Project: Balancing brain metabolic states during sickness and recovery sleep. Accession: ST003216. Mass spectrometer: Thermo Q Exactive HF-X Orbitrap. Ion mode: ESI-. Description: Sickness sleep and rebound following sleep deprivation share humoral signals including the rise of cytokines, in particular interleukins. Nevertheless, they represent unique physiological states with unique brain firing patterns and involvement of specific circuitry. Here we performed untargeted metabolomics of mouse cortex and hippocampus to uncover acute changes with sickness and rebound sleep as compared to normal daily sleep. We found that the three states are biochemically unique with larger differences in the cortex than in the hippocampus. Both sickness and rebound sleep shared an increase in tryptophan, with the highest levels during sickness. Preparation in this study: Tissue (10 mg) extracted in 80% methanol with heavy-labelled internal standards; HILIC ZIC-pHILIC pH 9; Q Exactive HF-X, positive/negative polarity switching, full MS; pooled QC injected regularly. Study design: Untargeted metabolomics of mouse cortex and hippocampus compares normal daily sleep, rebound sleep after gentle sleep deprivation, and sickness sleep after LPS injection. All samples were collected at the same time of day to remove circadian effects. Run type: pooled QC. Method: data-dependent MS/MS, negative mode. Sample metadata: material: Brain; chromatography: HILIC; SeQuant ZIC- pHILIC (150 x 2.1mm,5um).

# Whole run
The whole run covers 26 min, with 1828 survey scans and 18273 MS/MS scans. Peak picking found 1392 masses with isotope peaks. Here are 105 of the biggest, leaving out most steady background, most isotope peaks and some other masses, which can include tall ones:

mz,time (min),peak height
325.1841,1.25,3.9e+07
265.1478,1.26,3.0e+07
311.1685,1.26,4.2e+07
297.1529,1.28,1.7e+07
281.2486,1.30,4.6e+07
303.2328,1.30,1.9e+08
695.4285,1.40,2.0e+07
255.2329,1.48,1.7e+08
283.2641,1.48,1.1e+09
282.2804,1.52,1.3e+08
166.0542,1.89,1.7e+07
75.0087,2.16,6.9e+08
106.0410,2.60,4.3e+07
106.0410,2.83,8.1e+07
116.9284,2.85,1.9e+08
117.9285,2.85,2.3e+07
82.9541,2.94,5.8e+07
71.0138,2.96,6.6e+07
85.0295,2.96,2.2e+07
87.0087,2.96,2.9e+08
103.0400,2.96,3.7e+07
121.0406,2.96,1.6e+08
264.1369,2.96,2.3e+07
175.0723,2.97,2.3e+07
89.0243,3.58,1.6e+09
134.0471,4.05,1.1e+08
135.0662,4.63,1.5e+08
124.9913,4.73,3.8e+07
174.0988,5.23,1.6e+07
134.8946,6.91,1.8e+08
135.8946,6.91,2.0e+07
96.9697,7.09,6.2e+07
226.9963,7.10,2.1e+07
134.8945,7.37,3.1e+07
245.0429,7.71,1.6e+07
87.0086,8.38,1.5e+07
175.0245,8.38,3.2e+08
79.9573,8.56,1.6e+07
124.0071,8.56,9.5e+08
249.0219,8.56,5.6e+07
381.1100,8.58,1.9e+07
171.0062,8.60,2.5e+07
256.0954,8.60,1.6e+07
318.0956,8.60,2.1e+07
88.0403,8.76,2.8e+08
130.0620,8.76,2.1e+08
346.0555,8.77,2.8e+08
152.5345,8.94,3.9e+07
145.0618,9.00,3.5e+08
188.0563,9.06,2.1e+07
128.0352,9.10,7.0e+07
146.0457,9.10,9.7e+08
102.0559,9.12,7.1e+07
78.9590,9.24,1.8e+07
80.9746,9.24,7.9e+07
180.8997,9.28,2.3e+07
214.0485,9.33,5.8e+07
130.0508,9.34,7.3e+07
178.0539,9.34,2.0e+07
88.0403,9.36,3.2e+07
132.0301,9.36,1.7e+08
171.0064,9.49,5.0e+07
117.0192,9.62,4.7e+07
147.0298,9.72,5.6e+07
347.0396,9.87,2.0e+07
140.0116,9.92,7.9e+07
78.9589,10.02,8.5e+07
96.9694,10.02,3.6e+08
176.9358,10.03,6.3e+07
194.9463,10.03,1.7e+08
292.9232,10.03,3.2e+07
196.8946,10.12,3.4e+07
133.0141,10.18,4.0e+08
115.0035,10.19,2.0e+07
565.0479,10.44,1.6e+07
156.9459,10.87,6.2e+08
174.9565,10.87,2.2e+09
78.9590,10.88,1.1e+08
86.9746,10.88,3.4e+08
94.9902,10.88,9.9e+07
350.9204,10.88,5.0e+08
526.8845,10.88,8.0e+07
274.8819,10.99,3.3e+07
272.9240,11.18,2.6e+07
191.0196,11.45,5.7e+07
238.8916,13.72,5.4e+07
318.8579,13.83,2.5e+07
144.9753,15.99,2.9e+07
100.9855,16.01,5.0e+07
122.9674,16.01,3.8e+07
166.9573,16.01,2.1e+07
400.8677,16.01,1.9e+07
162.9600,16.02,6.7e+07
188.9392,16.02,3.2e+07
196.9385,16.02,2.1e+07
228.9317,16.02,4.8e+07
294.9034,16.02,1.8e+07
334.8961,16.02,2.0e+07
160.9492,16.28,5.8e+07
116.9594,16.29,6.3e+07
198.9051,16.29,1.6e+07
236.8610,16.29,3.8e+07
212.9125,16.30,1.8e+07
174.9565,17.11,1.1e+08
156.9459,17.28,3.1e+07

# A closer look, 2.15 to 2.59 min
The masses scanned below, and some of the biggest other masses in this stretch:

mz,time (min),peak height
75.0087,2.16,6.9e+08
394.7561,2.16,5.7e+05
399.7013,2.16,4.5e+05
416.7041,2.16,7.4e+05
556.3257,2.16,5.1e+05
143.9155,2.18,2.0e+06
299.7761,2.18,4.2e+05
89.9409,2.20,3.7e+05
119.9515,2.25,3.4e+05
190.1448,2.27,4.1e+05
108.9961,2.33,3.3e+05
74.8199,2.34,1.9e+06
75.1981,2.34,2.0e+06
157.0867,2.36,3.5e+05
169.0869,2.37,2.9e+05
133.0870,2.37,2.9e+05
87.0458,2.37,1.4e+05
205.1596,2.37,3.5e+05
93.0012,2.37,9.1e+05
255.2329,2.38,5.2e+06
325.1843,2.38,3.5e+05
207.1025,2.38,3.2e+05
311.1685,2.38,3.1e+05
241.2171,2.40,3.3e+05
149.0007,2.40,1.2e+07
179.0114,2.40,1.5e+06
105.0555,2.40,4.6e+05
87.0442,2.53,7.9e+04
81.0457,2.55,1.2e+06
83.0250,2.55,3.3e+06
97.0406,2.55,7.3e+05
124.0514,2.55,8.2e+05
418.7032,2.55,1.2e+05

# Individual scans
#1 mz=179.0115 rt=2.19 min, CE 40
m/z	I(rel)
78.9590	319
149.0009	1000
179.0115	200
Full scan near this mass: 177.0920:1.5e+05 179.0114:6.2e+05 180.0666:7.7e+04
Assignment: Best ion formula, uncertain: C5H8O5P-. (p = 0.58).
Assigned peaks: 179.0115 C5H8O5P- precursor; 149.0009 C4H6O4P-; 78.9590 O3P-
Ranked candidates for C5H9O5P [M-H]-: O=P12OCC(CO)(CO1)CO2 25%; none of these 75%

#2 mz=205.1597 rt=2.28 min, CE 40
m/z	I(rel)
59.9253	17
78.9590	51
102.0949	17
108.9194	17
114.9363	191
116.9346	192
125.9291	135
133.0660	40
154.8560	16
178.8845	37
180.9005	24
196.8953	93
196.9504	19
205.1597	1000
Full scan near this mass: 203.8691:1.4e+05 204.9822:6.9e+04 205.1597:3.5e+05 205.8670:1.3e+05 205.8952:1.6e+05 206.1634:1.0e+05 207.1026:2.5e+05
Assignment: Best ion formula, uncertain: C14H21O-. This spectrum alone may not be enough to confirm it.

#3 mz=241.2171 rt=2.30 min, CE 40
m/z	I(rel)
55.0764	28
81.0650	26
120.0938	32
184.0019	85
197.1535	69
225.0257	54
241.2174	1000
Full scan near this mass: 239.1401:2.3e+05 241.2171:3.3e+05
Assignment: Ion C15H29O2-, likely [M-H]- of C15H30O2; structure open.

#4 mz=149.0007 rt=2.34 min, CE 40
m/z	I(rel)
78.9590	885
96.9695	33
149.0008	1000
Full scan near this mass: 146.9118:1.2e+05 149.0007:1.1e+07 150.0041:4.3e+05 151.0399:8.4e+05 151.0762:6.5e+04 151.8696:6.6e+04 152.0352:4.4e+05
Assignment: Best ion formula, uncertain: C4H6O4P-. (p = 0.52).
Assigned peaks: 149.0008 C4H6O4P- precursor; 78.9590 O3P-
Ranked candidates for C4H7O4P [M-H]-: cyclobuten-1-yl dihydrogen phosphate, O=P(O)(O)OC1=CCC1 21%; buta-1,3-dien-2-yl dihydrogen phosphate, C=CC(=C)OP(=O)(O)O 11%; O=P1(O)OCC=CCO1 4%; but-2-ynyl dihydrogen phosphate, CC#CCOP(=O)(O)O (in silico) 3%; none of these 61%

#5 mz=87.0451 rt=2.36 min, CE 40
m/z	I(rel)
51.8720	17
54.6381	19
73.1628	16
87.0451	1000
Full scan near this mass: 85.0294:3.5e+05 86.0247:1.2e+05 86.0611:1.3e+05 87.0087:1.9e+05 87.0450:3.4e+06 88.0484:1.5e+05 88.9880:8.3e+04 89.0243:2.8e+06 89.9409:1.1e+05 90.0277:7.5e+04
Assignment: Ion formula C4H7O2-; adduct and structure open. This ion alone may not settle the call.

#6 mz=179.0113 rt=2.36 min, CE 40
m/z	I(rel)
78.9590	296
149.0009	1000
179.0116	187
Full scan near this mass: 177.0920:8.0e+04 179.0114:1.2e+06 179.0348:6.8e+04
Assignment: Best ion formula, uncertain: C5H8O5P-. (p = 0.58).
Assigned peaks: 179.0116 C5H8O5P- precursor; 149.0009 C4H6O4P-; 78.9590 O3P-
Ranked candidates for C5H9O5P [M-H]-: O=P12OCC(CO)(CO1)CO2 25%; none of these 75%

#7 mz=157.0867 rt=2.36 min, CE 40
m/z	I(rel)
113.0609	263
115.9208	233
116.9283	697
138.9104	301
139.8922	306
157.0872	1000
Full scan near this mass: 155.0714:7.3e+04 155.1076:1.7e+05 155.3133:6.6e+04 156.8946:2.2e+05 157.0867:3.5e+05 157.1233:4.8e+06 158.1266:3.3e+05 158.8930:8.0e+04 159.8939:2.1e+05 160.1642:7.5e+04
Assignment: Ion C8H13O3-, likely [M-H]- of C8H14O3; structure open. The spectrum may be mixed.

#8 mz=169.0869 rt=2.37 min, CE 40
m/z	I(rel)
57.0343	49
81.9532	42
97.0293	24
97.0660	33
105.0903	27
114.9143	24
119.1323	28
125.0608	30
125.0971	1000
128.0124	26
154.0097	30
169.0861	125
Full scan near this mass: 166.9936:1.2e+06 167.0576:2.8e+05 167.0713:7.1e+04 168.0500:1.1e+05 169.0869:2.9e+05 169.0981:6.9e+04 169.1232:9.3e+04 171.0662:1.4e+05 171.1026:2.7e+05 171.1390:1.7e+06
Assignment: Ion C9H13O3-, likely [M-H]- of C9H14O3; structure open. (p = 0.95).
Assigned peaks: 169.0861 C9H13O3- precursor; 125.0971 C8H13O-; 57.0343 C3H5O-
Ranked candidates for C9H14O3 [M-H]-: CC(=O)C1CC(C(=O)O)C1(C)C 7%; 2,2-dimethyl-4-oxocyclohexane-1-carboxylic acid, CC1(C)CC(=O)CCC1C(=O)O 7%; 3,3-dimethyl-4-oxocyclohexane-1-carboxylic acid, CC1(C)CC(C(=O)O)CCC1=O 5%; 2,2-dimethyl-5-oxocyclohexane-1-carboxylic acid, CC1(C)CCC(=O)CC1C(=O)O 4%; 1-methyl-2-oxabicyclo[2.2.2]octane-3-carboxylic acid, CC12CCC(CC1)C(C(=O)O)O2 3%; none of these 74%

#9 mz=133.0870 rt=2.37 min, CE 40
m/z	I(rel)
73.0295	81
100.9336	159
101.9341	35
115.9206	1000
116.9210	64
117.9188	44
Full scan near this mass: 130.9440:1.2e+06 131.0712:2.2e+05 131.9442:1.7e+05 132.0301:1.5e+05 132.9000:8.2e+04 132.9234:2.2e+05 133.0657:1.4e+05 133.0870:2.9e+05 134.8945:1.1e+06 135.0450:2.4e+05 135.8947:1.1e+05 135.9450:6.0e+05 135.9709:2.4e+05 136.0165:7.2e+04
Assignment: Best ion formula, uncertain: C6H13O3-. Much of the strong signal is not assigned to this ion. The spectrum may be mixed.

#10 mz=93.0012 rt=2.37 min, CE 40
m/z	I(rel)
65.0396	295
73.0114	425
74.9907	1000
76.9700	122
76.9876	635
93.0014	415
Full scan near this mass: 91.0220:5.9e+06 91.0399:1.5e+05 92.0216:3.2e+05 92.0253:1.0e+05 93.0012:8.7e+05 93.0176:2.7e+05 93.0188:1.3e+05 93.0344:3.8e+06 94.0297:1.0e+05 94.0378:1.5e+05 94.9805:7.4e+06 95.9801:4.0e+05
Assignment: Losses from the precursor: H2O to 74.9907. The spectrum may be mixed.

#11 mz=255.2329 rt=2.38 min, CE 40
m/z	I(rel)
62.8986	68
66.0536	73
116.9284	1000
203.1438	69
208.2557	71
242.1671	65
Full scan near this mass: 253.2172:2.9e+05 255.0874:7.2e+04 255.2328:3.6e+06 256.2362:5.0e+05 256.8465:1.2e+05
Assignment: Best ion formula, uncertain: C16H31O2-. Much of the strong signal is not assigned to this ion.

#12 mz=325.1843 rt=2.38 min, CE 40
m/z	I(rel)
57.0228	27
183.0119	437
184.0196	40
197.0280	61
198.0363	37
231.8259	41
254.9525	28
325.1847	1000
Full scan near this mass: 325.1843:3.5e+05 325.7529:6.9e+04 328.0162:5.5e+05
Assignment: [M-H]- of C18H30O3S; a weak lead is 4-dodecan-6-ylbenzenesulfonic acid, CCCCCCC(CCCCC)c1ccc(S(=O)(=O)O)cc1 or something close to it. (p = 0.52). Class: Benzene and substituted derivatives.
Assigned peaks: 325.1847 C18H29O3S- precursor; 197.0280 C9H9O3S-; 183.0119 C8H7O3S-

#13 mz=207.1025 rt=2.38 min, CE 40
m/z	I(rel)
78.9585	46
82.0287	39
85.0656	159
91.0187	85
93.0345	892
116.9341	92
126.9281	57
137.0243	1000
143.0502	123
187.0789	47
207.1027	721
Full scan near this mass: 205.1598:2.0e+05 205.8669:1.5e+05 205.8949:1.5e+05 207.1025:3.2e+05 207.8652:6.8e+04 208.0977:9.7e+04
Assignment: Ion C12H15O3-, likely [M-H]- of C12H16O3; structure open. (p = 1.00).
Assigned peaks: 207.1027 C12H15O3- precursor; 143.0502 C10H7O-; 137.0243 C7H5O3-; 93.0345 C6H5O-; 85.0656 C5H9O-
Ranked candidates for C12H16O3 [M-H]-: Isoamyl salicylate, CC(C)CCOC(=O)c1ccccc1O 32%; Amyl salicylate, CCCCCOC(=O)c1ccccc1O 21%; 2-methylbutyl 2-hydroxybenzoate, CCC(C)COC(=O)c1ccccc1O 4%; none of these 43%

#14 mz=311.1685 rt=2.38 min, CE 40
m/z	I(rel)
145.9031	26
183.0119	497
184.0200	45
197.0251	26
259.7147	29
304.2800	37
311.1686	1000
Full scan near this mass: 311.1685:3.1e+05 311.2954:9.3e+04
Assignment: Ion C17H27O3S-, likely [M-H]- of C17H28O3S; structure open. (p = 0.98). Class: Benzene and substituted derivatives.
Assigned peaks: 311.1686 C17H27O3S- precursor; 183.0119 C8H7O3S-
Ranked candidates for C17H28O3S [M-H]-: 4-undecan-3-ylbenzenesulfonic acid, CCCCCCCCC(CC)c1ccc(S(=O)(=O)O)cc1 13%; 4-undecan-6-ylbenzenesulfonic acid, CCCCCC(CCCCC)c1ccc(S(=O)(=O)O)cc1 11%; C11-LAS, CCCCCCC(CCCC)c1ccc(S(=O)(=O)O)cc1 7%; 4-undecan-2-ylbenzenesulfonic acid, CCCCCCCCCC(C)c1ccc(S(=O)(=O)O)cc1 7%; none of these 62%

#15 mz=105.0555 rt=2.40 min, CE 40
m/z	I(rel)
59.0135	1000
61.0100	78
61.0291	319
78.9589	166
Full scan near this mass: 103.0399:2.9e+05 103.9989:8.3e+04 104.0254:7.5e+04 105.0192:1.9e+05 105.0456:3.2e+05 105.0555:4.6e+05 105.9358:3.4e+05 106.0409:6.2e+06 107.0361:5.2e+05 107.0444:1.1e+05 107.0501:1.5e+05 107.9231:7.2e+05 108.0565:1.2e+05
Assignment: [M-H]- of C4H10O3; a weak lead is Diethylene glycol, OCCOCCO or something close to it. (p = 0.51) Class: Organooxygen compounds. The spectrum may be mixed.
Assigned peaks: 61.0291 C2H5O2-; 59.0135 C2H3O2-
Ranked candidates for C4H10O3 [M-H]-: Diethylene glycol, OCCOCCO 46%; none of these 54%

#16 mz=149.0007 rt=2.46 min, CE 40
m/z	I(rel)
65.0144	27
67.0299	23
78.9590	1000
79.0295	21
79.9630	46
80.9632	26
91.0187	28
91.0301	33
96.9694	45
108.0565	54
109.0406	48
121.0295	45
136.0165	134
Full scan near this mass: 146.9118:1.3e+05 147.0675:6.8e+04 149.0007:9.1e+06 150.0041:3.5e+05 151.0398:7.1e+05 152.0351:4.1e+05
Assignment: Formula candidates: C4H6O4P- 0.48.

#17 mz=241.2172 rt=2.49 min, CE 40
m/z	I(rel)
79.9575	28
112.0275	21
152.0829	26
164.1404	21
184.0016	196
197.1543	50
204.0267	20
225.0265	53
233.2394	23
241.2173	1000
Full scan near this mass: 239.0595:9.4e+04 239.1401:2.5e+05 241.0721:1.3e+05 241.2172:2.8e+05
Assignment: Best ion formula, uncertain: C15H29O2-.

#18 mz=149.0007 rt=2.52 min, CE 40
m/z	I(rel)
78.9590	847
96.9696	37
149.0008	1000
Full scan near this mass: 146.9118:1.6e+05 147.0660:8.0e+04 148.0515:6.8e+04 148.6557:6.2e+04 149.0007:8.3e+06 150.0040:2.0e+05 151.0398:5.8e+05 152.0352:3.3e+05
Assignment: Best ion formula, uncertain: C4H6O4P-. (p = 0.52).
Assigned peaks: 149.0008 C4H6O4P- precursor; 96.9696 H2O4P-; 78.9590 O3P-
Ranked candidates for C4H7O4P [M-H]-: cyclobuten-1-yl dihydrogen phosphate, O=P(O)(O)OC1=CCC1 21%; buta-1,3-dien-2-yl dihydrogen phosphate, C=CC(=C)OP(=O)(O)O 11%; O=P1(O)OCC=CCO1 4%; but-2-ynyl dihydrogen phosphate, CC#CCOP(=O)(O)O (in silico) 3%; none of these 61%

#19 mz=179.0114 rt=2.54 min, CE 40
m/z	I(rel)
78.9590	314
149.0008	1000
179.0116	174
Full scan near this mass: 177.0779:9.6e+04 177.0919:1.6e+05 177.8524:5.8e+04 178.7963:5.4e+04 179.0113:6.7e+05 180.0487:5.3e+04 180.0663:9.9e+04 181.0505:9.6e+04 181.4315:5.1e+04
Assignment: Losses from the precursor: CH2O to 149.0008. Formula candidates: C5H8O5P- 0.85. If right, neutral C5H9O5P, [M-H]-. Assuming C5H8O5P-: assigned ions: 149.0008 C4H6O4P-, 78.9590 O3P-.

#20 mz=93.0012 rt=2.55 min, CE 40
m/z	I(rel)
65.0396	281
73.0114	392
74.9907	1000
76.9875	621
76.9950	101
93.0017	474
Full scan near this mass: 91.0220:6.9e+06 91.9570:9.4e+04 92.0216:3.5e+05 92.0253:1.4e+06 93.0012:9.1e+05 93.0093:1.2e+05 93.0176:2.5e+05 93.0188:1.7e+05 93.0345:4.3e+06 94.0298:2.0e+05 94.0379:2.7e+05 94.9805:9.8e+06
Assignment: Losses from the precursor: H2O to 74.9907. The spectrum may be mixed.

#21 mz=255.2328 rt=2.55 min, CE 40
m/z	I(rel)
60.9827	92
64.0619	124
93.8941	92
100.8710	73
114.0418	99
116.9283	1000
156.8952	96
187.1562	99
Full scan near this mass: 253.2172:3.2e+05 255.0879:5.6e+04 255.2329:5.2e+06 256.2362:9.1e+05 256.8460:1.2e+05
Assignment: Ion C16H31O2-, likely [M-H]- of C16H32O2; structure open. Much of the strong signal is not assigned to this ion.

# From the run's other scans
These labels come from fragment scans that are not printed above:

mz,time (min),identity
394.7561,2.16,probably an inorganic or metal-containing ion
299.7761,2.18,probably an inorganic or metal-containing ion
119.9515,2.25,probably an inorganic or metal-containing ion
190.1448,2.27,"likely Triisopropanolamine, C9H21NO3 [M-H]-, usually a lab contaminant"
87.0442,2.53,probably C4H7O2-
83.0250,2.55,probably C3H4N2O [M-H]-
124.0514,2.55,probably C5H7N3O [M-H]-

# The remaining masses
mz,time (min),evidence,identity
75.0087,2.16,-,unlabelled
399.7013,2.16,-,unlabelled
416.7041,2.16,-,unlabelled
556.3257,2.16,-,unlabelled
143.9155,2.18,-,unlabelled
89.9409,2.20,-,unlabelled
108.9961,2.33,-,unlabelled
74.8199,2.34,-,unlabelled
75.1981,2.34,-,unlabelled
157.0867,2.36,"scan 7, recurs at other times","probably C8H14O3 [M-H]- (the spectrum may be mixed) (perhaps background, or a peak's tail)"
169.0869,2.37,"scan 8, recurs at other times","probably C9H14O3 [M-H]- (perhaps background, or a peak's tail)"
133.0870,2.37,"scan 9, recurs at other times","tentatively C6H13O3- (the spectrum may be mixed) (perhaps background, or a peak's tail)"
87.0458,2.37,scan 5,probably C4H7O2-
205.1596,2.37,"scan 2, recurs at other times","tentatively C14H21O- (perhaps background, or a peak's tail)"
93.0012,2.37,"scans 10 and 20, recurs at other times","unlabelled (perhaps background, or a peak's tail)"
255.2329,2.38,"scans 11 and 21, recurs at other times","probably C16H32O2 [M-H]- (the spectrum may be mixed) (perhaps background, or a peak's tail)"
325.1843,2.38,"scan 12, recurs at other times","tentatively 4-dodecan-6-ylbenzenesulfonic acid or an isomer, C18H30O3S [M-H]-, usually a lab contaminant (perhaps background, or a peak's tail)"
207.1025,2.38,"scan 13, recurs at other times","probably C12H16O3 [M-H]- (perhaps background, or a peak's tail)"
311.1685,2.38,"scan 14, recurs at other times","probably C17H28O3S [M-H]- (perhaps background, or a peak's tail)"
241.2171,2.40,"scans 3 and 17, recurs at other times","probably C15H30O2 [M-H]- (perhaps background, or a peak's tail)"
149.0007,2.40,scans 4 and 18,tentatively C4H6O4P-
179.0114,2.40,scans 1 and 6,tentatively C5H8O5P-
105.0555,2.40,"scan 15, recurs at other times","tentatively Diethylene glycol or an isomer, C4H10O3 [M-H]- (the spectrum may be mixed), usually a lab contaminant (perhaps background, or a peak's tail)"
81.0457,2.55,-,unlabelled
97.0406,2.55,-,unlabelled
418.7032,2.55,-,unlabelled